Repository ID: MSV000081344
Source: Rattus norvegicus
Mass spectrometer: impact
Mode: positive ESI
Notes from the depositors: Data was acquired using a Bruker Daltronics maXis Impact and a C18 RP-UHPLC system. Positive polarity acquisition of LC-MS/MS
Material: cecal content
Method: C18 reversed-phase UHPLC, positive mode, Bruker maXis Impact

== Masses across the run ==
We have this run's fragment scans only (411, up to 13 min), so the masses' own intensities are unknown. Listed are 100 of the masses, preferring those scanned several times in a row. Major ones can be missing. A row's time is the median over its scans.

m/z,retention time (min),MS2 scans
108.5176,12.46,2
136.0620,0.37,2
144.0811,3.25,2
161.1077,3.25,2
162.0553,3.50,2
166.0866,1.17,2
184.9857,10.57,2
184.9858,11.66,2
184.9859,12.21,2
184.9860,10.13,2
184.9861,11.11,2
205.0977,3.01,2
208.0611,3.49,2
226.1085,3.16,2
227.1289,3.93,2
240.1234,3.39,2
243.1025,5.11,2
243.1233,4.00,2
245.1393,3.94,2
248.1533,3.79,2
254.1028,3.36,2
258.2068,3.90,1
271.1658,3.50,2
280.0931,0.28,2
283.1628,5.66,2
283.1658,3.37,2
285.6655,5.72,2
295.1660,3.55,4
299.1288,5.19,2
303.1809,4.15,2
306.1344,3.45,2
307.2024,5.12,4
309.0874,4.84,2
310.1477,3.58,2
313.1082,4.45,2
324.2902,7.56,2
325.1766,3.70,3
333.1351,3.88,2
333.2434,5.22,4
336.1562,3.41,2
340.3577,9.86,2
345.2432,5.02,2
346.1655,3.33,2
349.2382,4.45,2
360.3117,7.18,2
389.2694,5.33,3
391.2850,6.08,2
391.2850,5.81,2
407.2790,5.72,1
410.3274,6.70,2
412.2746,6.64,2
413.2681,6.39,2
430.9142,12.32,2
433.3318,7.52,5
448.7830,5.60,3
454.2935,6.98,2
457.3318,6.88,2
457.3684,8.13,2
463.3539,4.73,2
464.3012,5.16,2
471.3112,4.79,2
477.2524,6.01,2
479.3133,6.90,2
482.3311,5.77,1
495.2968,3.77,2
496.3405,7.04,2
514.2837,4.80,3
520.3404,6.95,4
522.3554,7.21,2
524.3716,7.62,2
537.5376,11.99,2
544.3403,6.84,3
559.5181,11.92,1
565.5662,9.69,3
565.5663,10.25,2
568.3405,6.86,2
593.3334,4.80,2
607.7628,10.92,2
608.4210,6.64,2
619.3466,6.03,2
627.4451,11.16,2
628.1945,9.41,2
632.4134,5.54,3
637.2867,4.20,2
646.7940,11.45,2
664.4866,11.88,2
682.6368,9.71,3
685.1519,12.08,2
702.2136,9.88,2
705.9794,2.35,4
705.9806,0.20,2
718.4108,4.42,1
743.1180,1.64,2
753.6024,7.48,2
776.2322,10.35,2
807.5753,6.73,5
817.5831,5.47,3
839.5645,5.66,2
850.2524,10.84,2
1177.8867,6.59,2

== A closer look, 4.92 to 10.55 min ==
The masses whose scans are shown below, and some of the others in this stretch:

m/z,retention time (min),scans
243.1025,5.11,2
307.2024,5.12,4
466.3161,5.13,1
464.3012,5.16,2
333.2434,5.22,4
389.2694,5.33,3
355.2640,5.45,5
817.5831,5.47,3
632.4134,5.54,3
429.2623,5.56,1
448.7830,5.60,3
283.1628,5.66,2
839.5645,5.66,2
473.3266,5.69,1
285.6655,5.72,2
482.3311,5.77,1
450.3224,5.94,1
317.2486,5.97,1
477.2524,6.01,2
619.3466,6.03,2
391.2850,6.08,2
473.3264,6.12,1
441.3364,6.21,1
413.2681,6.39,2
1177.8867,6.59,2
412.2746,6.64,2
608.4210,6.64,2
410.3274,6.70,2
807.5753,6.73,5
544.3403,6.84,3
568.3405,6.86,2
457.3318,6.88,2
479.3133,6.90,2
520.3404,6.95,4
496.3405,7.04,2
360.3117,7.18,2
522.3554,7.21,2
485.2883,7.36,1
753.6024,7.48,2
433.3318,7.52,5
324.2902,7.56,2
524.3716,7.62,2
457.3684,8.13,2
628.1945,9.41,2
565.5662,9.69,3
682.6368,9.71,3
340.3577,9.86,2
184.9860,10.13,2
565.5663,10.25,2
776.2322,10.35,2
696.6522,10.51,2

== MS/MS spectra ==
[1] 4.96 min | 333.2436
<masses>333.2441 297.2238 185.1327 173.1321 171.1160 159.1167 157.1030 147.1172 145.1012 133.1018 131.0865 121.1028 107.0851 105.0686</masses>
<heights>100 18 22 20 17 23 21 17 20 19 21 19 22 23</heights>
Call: Ion formula C21H33O3+; adduct and structure open. (p = 1.00).
Fragment ions:
107.0851 C8H11+
131.0865 C10H11+
133.1018 C10H13+
145.1012 C11H13+ (loss of C10H20O3)
147.1172 C11H15+ (loss of C10H18O3)
159.1167 C12H15+ (loss of C9H18O3)
173.1321 C13H17+ (loss of C8H16O3)
185.1327 C14H17+ (loss of C7H16O3)
333.2441 C21H33O3+ (precursor)

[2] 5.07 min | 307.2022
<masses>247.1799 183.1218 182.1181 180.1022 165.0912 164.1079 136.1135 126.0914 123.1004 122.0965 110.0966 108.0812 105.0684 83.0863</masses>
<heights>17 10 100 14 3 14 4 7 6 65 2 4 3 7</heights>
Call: Best ion formula, uncertain: C17H27N2O3+. (p = 0.51).
Fragment ions:
83.0863 C6H11+
122.0965 C8H12N+ (loss of C9H15NO3)
126.0914 C7H12NO+ (loss of C10H15NO2)
164.1079 C10H14NO+ (loss of C7H13NO2)
180.1022 C10H14NO2+ (loss of C7H13NO)
182.1181 C10H16NO2+ (loss of C7H11NO)
247.1799 C15H23N2O+ (loss of C2H4O2)

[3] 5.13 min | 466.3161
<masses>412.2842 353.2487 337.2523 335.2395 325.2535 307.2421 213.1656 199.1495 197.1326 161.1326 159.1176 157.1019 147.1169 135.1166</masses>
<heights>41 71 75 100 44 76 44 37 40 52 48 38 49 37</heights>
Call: Ion formula C26H44NO6+; adduct and structure open. (p = 0.99). Class: Steroids and steroid derivatives.
Fragment ions:
135.1166 C10H15+
147.1169 C11H15+
157.1019 C12H13+
159.1176 C12H15+
161.1326 C12H17+
197.1326 C15H17+
199.1495 C15H19+
307.2421 C23H31+
325.2535 C23H33O+
337.2523 C24H33O+
353.2487 C24H33O2+
412.2842 C26H38NO3+ (loss of 3 H2O)

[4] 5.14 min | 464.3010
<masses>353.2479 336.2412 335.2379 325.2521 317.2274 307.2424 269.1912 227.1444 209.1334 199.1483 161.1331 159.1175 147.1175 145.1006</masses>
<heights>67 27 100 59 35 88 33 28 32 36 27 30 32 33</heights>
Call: Likely formula C26H41NO6 ([M+H]+, ion C26H42NO6+). (p = 0.94).
Fragment ions:
145.1006 C11H13+
147.1175 C11H15+
159.1175 C12H15+
161.1331 C12H17+
199.1483 C15H19+
209.1334 C16H17+
227.1444 C16H19O+
269.1912 C19H25O+ (loss of C7H17NO5)
307.2424 C23H31+
317.2274 C24H29+
325.2521 C23H33O+ (loss of C3H9NO5)
335.2379 C24H31O+
353.2479 C24H33O2+
Chance of each structure for C26H41NO6 [M+H]+:
CC(=CCC(=O)NCC(=O)O)C1CCC2C3C(O)C(O)C4CC(O)CCC4(C)C3CCC12C (in silico): 11%
something else: 89%

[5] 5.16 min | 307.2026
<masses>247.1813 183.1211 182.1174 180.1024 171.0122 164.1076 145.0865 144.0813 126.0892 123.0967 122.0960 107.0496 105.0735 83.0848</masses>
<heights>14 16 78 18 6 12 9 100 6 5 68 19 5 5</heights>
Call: Neutral losses: C2H4O2 to 247.1813. Low-mass fragments fit 164.1076 C10H14NO+, 144.0813 C10H10N+, 122.0960 C8H12N+, 107.0496 C7H7O+. Ranked ion formulas (unconfirmed): C17H27N2O3+ 0.43.

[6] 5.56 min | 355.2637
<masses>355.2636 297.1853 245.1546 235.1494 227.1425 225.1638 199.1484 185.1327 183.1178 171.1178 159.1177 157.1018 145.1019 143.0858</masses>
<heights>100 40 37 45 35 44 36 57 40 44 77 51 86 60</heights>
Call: Ion formula C24H35O2+; adduct and structure open. (p = 0.98). Class: Steroids and steroid derivatives. May be an in-source fragment.
Fragment ions:
143.0858 C11H11+
145.1019 C11H13+
157.1018 C12H13+ (loss of C12H22O2)
159.1177 C12H15+ (loss of C12H20O2)
171.1178 C13H15+ (loss of C11H20O2)
183.1178 C14H15+ (loss of C10H20O2)
185.1327 C14H17+ (loss of C10H18O2)
199.1484 C15H19+ (loss of C9H16O2)
225.1638 C17H21+ (loss of C7H14O2)
227.1425 C16H19O+ (loss of C8H16O)
245.1546 C16H21O2+ (loss of C8H14)
297.1853 C20H25O2+ (loss of C4H10)
355.2636 C24H35O2+ (precursor)

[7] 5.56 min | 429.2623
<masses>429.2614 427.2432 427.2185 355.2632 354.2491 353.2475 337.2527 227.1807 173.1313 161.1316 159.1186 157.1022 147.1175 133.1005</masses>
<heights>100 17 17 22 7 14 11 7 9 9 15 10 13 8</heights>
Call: Ion formula C24H38NaO5+; adduct and structure open. (p = 0.90).
Fragment ions:
133.1005 C10H13+
147.1175 C11H15+
157.1022 C12H13+
227.1807 C17H23+
337.2527 C24H33O+
429.2614 C24H38NaO5+ (precursor)

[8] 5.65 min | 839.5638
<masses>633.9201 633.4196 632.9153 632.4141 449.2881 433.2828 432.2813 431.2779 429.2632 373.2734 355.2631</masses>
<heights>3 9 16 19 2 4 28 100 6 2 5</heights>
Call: Ion formula C48H80NaO10+; adduct and structure open. (p = 1.00) Class: Steroids and steroid derivatives.

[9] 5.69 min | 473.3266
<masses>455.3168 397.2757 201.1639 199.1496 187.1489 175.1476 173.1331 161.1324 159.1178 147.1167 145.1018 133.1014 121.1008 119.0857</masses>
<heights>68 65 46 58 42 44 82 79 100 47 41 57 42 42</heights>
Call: Ion formula C29H45O5+; adduct and structure open. (p = 1.00).
Fragment ions:
119.0857 C9H11+
121.1008 C9H13+
133.1014 C10H13+
145.1018 C11H13+
147.1167 C11H15+
159.1178 C12H15+
161.1324 C12H17+
173.1331 C13H17+
175.1476 C13H19+
187.1489 C14H19+
201.1639 C15H21+
397.2757 C26H37O3+ (loss of C3H8O2)
455.3168 C29H43O4+ (loss of H2O)

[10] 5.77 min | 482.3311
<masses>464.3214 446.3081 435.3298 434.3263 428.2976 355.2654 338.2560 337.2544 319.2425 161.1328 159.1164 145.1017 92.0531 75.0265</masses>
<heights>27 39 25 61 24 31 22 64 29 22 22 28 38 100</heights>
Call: Likely formula C27H47NO4S ([M+H]+, ion C27H48NO4S+). (p = 0.98).
Fragment ions:
75.0265 C3H7S+
92.0531 C3H10NS+
145.1017 C11H13+
159.1164 C12H15+
161.1328 C12H17+
319.2425 C24H31+
337.2544 C24H33O+
428.2976 C27H42NOS+ (loss of 3 H2O)
434.3263 C26H44NO4+ (loss of CH4S)
446.3081 C27H44NO2S+ (loss of 2 H2O)
464.3214 C27H46NO3S+ (loss of H2O)
Chance of each structure for C27H47NO4S [M+H]+:
CSCCNC(=O)CCC(C)C1CCC2C3C(O)C(O)C4CC(O)CCC4(C)C3CCC12C: 47%
CSCCNC(=O)CCC(C)C1CCC2C3C(O)CC4CC(O)CCC4(C)C3CC(O)C12C: 6%
something else: 47%

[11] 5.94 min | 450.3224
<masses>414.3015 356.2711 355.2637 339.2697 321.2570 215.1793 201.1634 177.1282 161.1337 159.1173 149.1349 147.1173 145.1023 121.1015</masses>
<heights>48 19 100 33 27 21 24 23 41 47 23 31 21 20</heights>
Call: [M+H]+ of C26H43NO5; a weak lead is Glycoursodeoxycholic acid, CC(CCC(=O)NCC(=O)O)C1CCC2C3C(O)CC4CC(O)CCC4(C)C3CCC12C or something close to it. (p = 0.60). Class: Steroids and steroid derivatives.
Fragment ions:
121.1015 C9H13+
145.1023 C11H13+
147.1173 C11H15+
159.1173 C12H15+
161.1337 C12H17+
177.1282 C12H17O+
201.1634 C15H21+
215.1793 C16H23+
321.2570 C24H33+
339.2697 C24H35O+
355.2637 C24H35O2+
356.2711 C24H36O2+•
414.3015 C26H40NO3+ (loss of 2 H2O)
Chance of each structure for C26H43NO5 [M+H]+:
Glycoursodeoxycholic acid, CC(CCC(=O)NCC(=O)O)C1CCC2C3C(O)CC4CC(O)CCC4(C)C3CCC12C: 6%
Glycohyodeoxycholic acid, CC(CCC(=O)NCC(=O)O)C1CCC2C3CC(O)C4CC(O)CCC4(C)C3CCC12C: 4%
glycodeoxycholic acid, CC(CCC(=O)NCC(=O)O)C1CCC2C3CCC4CC(O)CCC4(C)C3CC(O)C12C: 3%
something else: 87%

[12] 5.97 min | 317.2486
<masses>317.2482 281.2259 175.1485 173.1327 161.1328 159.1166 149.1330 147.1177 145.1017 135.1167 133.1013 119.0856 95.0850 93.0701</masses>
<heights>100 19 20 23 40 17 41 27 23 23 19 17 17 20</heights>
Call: Likely formula C21H32O2 ([M+H]+, ion C21H33O2+). (p = 0.70).
Fragment ions:
93.0701 C7H9+
95.0850 C7H11+
119.0856 C9H11+ (loss of C12H22O2)
133.1013 C10H13+ (loss of C11H20O2)
135.1167 C10H15+ (loss of C11H18O2)
145.1017 C11H13+ (loss of C10H20O2)
147.1177 C11H15+ (loss of C10H18O2)
149.1330 C11H17+ (loss of C10H16O2)
159.1166 C12H15+ (loss of C9H18O2)
161.1328 C12H17+ (loss of C9H16O2)
173.1327 C13H17+ (loss of C8H16O2)
175.1485 C13H19+ (loss of C8H14O2)
281.2259 C21H29+ (loss of 2 H2O)
317.2482 C21H33O2+ (precursor)

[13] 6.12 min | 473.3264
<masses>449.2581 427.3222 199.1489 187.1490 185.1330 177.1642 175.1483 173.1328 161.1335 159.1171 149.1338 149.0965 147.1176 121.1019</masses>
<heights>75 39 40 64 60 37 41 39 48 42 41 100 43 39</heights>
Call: Likely formula C29H44O5 ([M+H]+, ion C29H45O5+). (p = 0.91).
Fragment ions:
121.1019 C9H13+
147.1176 C11H15+
149.0965 C10H13O+
159.1171 C12H15+
161.1335 C12H17+
173.1328 C13H17+
175.1483 C13H19+
177.1642 C13H21+
185.1330 C14H17+
187.1490 C14H19+
199.1489 C15H19+
427.3222 C28H43O3+ (loss of CH2O2)

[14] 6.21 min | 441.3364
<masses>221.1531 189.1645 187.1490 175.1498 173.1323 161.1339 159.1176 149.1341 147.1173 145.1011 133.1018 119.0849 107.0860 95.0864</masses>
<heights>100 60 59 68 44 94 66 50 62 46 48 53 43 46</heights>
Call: Ion formula C29H45O3+; adduct and structure open. (p = 0.99).
Fragment ions:
95.0864 C7H11+
107.0860 C8H11+
119.0849 C9H11+
133.1018 C10H13+
145.1011 C11H13+
147.1173 C11H15+
159.1176 C12H15+
173.1323 C13H17+
187.1490 C14H19+
189.1645 C14H21+
221.1531 C14H21O2+

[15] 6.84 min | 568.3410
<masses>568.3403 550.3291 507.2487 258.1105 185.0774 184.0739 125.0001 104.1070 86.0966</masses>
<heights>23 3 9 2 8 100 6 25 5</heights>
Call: lysophosphatidylcholine; LPC 22:6; C30H50NO7P; [M+H]+.
Fragment ions:
86.0966 C5H12N+
104.1070 C5H14NO+
125.0001 C2H6O4P+
184.0739 C5H15NO4P+
568.3403 C30H51NO7P+ (precursor)

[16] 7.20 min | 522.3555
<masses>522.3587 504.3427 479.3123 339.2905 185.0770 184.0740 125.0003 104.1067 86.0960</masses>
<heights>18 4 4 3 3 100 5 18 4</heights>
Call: [M+H]+ of LPC 18:1, C26H52NO7P (rule-based lipid annotation). Double-bond position and branching are not determined.
Fragment ions:
104.1067 C5H14NO+
125.0003 C2H6O4P+
184.0740 C5H15NO4P+
522.3587 C26H53NO7P+ (precursor)

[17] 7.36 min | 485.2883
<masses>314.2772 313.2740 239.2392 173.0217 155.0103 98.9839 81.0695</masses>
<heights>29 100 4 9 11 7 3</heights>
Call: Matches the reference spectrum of LPG 16:0: C22H45O9P, ion [M+H]+.
Fragment ions:
155.0103 C3H8O5P+
173.0217 C3H10O6P+
313.2740 C19H37O3+ (loss of C3H9O6P)

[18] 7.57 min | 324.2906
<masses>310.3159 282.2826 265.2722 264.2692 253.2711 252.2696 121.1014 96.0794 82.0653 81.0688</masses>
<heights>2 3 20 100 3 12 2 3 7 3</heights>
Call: Ion formula C20H38NO2+; adduct and structure open. (p = 1.00). Class: Sphingolipids.
Fragment ions:
82.0653 C5H8N+
252.2696 C17H34N+ (loss of C3H4O2)
264.2692 C18H34N+ (loss of C2H4O2)

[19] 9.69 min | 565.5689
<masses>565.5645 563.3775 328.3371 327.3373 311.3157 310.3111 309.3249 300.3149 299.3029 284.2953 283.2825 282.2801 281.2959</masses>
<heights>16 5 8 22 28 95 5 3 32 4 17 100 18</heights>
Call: [M+H]+ of C36H72N2O2; probably N-[2-(hexadecanoylamino)ethyl]octadecanamide, CCCCCCCCCCCCCCCCCC(=O)NCCNC(=O)CCCCCCCCCCCCCCC or a near isomer. (p = 0.73).
Fragment ions:
281.2959 C18H37N2+
282.2801 C18H36NO+
284.2953 C18H38NO+
310.3111 C20H40NO+
327.3373 C20H43N2O+
565.5645 C36H73N2O2+ (precursor)

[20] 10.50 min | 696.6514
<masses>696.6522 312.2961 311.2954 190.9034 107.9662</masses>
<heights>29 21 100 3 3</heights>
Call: Ion formula C43H86NO5+; adduct and structure open. (p = 0.94).
Fragment ions:
311.2954 C20H39O2+
696.6522 C43H86NO5+ (precursor)

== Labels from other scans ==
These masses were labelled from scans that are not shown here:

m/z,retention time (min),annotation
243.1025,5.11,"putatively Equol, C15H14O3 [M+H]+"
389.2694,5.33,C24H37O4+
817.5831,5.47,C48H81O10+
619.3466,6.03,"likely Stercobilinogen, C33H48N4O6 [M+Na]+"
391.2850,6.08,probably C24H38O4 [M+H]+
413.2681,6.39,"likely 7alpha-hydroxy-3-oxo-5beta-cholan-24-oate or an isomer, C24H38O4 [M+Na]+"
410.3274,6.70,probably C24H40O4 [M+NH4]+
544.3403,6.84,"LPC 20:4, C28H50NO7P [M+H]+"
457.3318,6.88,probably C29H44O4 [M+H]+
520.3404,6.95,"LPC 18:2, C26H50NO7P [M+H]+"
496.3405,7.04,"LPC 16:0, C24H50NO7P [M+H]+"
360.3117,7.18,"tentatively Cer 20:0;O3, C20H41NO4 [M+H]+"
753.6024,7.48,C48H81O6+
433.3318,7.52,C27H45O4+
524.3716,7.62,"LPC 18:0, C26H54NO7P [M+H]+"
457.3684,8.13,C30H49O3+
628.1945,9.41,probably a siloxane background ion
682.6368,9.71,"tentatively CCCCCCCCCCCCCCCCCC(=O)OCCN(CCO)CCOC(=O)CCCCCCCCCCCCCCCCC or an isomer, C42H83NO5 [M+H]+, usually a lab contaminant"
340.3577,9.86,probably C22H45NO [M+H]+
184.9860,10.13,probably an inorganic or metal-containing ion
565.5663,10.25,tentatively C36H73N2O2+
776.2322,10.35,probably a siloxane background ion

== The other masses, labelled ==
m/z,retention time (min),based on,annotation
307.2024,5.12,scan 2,tentatively C17H27N2O3+
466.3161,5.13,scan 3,C26H44NO6+
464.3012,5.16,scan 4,probably C26H41NO6 [M+H]+
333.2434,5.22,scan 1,C21H33O3+
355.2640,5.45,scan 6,C24H35O2+
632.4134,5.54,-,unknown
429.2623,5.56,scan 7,C24H38NaO5+
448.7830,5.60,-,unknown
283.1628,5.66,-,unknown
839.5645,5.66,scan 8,C48H80NaO10+
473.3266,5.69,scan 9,C29H45O5+
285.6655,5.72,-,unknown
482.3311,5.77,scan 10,probably C27H47NO4S [M+H]+
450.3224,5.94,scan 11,"tentatively Glycoursodeoxycholic acid or an isomer, C26H43NO5 [M+H]+"
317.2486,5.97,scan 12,probably C21H32O2 [M+H]+
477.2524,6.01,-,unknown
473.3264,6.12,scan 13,probably C29H44O5 [M+H]+
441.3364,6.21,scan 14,C29H45O3+
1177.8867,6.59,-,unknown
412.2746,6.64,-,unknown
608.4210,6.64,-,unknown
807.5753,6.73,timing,probably [2M+Na]+ of the molecule that gives 410.3274 (C24H40O4)
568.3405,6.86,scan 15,"LPC 22:6, C30H50NO7P [M+H]+"
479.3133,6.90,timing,probably [M+Na]+ of the molecule that gives 457.3318 (C29H44O4)
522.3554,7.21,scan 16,"LPC 18:1, C26H52NO7P [M+H]+"
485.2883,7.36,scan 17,"putatively LPG 16:0, C22H45O9P [M+H]+"
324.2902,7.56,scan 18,C20H38NO2+
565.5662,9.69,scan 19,"likely N-[2-(hexadecanoylamino)ethyl]octadecanamide or an isomer, C36H72N2O2 [M+H]+, usually a lab contaminant"
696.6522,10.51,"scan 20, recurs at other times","C43H86NO5+ (perhaps background, or a peak's tail)"

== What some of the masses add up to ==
- At 6.70 min, 2 masses probably come from one molecule, C24H40O4: 410.3274 [M+NH4]+ and 807.5753 [2M+Na]+.
- At 6.88 min, 2 masses probably come from one molecule, C29H44O4: 457.3318 [M+H]+ and 479.3133 [M+Na]+.